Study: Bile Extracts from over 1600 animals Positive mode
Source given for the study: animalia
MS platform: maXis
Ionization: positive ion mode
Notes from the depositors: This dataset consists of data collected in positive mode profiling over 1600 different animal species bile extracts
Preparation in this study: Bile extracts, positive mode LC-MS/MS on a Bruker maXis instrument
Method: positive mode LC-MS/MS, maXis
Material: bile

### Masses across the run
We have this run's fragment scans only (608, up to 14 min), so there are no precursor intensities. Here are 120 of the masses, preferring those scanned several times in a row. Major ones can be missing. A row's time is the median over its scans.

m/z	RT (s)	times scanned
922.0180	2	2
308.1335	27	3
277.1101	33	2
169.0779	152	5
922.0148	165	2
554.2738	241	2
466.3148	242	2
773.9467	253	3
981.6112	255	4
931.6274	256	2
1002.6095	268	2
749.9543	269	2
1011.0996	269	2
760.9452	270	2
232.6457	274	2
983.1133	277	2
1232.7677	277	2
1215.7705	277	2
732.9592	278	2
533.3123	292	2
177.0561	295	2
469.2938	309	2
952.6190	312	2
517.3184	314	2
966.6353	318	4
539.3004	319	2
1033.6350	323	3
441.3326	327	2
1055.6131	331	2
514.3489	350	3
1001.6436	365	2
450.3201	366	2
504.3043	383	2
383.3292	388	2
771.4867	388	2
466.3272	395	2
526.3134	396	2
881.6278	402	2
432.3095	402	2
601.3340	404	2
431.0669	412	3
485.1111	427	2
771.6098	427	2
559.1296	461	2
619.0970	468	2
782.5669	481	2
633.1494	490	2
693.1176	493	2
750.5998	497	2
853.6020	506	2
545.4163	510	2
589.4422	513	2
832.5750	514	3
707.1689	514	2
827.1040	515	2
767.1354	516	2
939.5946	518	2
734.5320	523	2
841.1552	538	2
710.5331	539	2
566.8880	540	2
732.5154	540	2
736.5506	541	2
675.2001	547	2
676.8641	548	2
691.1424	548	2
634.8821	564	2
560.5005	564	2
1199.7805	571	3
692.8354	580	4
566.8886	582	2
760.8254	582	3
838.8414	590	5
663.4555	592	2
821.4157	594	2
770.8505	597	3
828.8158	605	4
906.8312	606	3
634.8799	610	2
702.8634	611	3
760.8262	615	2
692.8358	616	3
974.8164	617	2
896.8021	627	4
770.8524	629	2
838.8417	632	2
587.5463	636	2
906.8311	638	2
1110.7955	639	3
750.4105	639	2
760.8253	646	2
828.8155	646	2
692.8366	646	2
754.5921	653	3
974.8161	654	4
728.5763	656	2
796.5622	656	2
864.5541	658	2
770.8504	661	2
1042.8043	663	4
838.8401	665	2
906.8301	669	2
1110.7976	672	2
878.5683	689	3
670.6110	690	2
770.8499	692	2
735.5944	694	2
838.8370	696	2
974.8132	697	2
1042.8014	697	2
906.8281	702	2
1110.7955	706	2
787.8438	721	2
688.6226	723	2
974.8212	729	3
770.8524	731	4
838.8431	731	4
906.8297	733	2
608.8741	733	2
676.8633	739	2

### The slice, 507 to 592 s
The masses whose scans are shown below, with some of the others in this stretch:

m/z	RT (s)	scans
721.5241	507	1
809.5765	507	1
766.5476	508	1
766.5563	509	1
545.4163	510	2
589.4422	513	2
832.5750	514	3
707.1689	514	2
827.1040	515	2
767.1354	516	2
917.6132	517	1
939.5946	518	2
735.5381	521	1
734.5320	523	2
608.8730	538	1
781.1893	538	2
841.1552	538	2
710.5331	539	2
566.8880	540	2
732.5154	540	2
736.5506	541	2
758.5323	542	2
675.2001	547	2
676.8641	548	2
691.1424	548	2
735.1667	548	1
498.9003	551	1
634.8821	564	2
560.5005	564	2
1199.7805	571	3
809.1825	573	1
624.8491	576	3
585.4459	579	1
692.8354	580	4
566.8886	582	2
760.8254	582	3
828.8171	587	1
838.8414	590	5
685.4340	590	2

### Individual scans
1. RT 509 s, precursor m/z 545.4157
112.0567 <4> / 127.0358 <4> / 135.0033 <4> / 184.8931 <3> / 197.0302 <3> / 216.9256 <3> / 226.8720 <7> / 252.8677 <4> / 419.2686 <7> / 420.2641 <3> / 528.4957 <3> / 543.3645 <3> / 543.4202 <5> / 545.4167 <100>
Best ion formula, uncertain: C32H58NaO5+. This scan alone may not settle the call.

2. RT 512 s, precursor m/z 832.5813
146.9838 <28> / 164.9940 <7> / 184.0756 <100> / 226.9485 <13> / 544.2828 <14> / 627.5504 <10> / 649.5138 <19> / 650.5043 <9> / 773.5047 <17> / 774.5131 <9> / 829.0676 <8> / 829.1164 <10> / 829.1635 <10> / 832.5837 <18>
Fragment formulas: 774.5131 C44H73NO8P+, 146.9838 C4H4O4P+. Likely formula C48H82NO8P ([M+H]+, ion C48H83NO8P+). Class: Glycerophospholipids.

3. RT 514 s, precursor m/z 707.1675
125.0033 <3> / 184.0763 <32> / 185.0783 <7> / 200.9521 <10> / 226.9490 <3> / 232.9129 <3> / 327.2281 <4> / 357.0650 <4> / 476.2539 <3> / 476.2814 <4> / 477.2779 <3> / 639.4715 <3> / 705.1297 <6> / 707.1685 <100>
Reads as siloxane background ion. This scan alone may not settle the call.

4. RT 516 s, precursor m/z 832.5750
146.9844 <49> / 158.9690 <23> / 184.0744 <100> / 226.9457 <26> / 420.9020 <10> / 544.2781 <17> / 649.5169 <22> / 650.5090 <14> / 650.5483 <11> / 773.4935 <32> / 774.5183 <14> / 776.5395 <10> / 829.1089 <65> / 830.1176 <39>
Probably PC 40:7, C48H82NO8P, as [M+H]+. This scan alone may not settle the call.

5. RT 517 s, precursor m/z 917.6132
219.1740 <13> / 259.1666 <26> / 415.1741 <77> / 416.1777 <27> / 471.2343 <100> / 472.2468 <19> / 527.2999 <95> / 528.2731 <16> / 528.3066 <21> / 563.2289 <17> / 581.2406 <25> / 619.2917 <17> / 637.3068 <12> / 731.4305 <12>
[M+H]+ of C56H84O10; best candidate, uncertain: CC(C)(C)c1cc(CCC(=O)OCC(CO)(COC(=O)CCc2cc(C(C)(C)C)c(O)c(C(C)(C)C)c2)COC(=O)CCc2cc(C(C)(C)C)c(O)c(C(C)(C)C)c2)cc(C(C)(C)C)c1O.
Ranked candidates for C56H84O10 [M+H]+:
0.70 CC(C)(C)c1cc(CCC(=O)OCC(CO)(COC(=O)CCc2cc(C(C)(C)C)c(O)c(C(C)(C)C)c2)COC(=O)CCc2cc(C(C)(C)C)c(O)c(C(C)(C)C)c2)cc(C(C)(C)C)c1O
0.30 other

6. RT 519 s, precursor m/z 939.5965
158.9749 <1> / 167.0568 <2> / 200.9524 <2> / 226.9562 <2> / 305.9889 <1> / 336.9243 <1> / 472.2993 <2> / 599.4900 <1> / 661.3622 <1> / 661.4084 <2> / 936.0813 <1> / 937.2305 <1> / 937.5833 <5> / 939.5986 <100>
Appears at about the same time as scan 5, and together they fit one molecule, C56H84O10, as [M+H]+ there and [M+Na]+ here. Going by this scan only: Best ion formula, uncertain: C51H88O13P+. This scan alone may not settle the call.

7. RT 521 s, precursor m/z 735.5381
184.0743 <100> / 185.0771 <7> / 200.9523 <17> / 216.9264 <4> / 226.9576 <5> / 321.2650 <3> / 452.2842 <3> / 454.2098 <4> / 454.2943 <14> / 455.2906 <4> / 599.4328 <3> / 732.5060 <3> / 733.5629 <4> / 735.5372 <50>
Peaks explained: 455.2906 C25H44O5P+, 184.0743 C5H15NO4P+. Tentatively the lipid SM 37:6;O2 (C42H75N2O6P, [M+H]+).

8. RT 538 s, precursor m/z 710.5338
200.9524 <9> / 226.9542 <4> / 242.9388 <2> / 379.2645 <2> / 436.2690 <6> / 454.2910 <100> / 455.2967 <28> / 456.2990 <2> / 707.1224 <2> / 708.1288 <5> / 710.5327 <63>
Likely formula C42H73NO6 ([M+Na]+, ion C42H73NNaO6+). Class: Steroids and steroid derivatives. This scan alone may not settle the call.
Ranked candidates for C42H73NO6 [M+Na]+:
0.29 CCCCCCCCCCCCCCCC(=O)OC1CCC2(C)C(CCC3C2CC(O)C2(C)C(C(C)CCC(=O)NCC(=O)O)CCC32)C1
0.08 CCCCCCCCCCCCCCCC(=O)OC1CCC2(C)C(C1)CC(O)C1C2CCC2(C)C(C(C)CCC(=O)NCC(=O)O)CCC12 (in silico)
0.03 CCCCCCCCCCCCCCCC(=O)OC1CC2CC(O)CCC2(C)C2CCC3(C)C(C(C)CCC(=O)NCC(=O)O)CCC3C12 (in silico)
0.60 other

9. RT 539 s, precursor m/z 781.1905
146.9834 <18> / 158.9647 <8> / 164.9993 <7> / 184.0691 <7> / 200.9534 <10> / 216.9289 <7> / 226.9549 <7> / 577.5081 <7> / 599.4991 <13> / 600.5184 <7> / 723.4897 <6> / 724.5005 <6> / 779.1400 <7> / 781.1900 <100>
Reads as siloxane background ion. This scan alone may not settle the call.

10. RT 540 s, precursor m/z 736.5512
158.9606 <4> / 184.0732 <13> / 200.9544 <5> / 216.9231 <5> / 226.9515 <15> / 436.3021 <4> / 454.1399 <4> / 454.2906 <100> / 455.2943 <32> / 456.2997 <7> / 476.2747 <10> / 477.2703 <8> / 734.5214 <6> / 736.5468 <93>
Best ion formula, uncertain: C44H75NNaO6+. This scan alone may not settle the call.

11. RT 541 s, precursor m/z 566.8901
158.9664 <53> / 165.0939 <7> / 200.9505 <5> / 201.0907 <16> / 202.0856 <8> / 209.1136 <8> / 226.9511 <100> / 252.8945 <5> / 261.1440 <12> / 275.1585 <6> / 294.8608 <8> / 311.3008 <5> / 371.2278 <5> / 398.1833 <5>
Reads as salt cluster ion.

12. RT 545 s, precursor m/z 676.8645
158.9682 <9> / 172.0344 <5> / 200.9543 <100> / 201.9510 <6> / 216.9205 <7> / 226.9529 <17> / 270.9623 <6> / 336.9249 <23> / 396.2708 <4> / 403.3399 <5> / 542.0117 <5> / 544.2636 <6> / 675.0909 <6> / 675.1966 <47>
Reads as inorganic or metal-containing ion.

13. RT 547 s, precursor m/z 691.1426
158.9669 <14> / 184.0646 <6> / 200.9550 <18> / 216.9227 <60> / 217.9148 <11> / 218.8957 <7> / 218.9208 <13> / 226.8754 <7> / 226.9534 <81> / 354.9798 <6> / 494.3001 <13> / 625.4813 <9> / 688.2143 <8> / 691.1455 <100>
Reads as inorganic or metal-containing ion. This scan alone may not settle the call.

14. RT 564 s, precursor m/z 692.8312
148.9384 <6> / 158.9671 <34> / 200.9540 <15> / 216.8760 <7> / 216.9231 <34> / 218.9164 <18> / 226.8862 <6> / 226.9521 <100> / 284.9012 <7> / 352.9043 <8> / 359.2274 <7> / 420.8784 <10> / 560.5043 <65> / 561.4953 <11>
Reads as inorganic or metal-containing ion.

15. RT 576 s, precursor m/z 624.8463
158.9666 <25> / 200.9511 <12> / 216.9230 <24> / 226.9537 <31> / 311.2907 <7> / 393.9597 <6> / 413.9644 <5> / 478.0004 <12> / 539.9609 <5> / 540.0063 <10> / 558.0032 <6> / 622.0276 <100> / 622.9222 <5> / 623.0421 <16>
Reads as inorganic or metal-containing ion. This scan alone may not settle the call.

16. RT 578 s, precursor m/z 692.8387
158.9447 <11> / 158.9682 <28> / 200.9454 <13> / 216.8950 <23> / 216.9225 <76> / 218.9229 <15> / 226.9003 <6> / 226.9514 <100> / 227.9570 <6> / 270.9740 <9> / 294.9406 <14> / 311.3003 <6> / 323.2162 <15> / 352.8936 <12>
Reads as inorganic or metal-containing ion.

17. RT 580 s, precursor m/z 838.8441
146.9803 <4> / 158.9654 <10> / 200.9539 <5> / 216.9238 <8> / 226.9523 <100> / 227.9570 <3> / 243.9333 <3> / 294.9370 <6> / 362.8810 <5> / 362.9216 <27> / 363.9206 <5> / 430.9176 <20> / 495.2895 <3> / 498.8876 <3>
Reads as salt cluster ion.

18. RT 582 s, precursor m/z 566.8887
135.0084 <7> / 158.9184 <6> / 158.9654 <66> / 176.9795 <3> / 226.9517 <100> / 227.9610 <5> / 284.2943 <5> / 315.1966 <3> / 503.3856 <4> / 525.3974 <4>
Reads as salt cluster ion.

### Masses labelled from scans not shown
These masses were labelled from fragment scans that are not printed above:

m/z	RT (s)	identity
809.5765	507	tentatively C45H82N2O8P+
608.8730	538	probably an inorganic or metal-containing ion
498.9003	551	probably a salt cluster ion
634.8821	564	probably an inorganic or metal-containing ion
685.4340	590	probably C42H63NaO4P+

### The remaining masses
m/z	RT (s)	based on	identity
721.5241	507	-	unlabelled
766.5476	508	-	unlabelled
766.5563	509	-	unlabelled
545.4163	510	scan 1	tentatively C32H58NaO5+
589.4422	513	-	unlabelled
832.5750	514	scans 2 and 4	likely PC 40:7, C48H82NO8P [M+H]+
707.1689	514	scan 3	probably a siloxane background ion
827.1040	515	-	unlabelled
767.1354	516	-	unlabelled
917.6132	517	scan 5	tentatively CC(C)(C)c1cc(CCC(=O)OCC(CO)(COC(=O)CCc2cc(C(C)(C)C)c(O)c(C(C)(C)C)c2)COC(=O)CCc2cc(C(C)(C)C)c(O)c(C(C)(C)C)c2)cc(C(C)(C)C)c1O, C56H84O10 [M+H]+, usually a lab contaminant
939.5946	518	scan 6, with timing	tentatively C51H88O13P+, though it may just be [M+Na]+ of the molecule that gives 917.6132 (C56H84O10), usually a lab contaminant
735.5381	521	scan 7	tentatively SM 37:6;O2, C42H75N2O6P [M+H]+
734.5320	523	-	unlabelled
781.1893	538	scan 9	probably a siloxane background ion
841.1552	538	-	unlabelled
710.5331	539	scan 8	probably C42H73NO6 [M+Na]+
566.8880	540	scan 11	probably a salt cluster ion
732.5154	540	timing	probably [M+2Na-H]+ of the molecule that gives 710.5331 (C42H73NO6)
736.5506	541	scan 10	tentatively C44H75NNaO6+
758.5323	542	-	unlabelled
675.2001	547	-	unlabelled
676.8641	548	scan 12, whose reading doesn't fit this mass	unlabelled
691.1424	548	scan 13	probably an inorganic or metal-containing ion
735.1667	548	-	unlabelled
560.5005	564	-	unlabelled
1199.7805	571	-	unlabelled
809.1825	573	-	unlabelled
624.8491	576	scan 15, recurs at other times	probably an inorganic or metal-containing ion (perhaps background, or a peak's tail)
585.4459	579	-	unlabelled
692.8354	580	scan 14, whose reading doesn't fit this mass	unlabelled
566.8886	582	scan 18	probably a salt cluster ion
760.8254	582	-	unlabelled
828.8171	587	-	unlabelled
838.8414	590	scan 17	probably a salt cluster ion

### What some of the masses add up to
- At 539 s, 2 masses probably come from one molecule, C42H73NO6: 710.5331 [M+Na]+ and 732.5154 [M+2Na-H]+.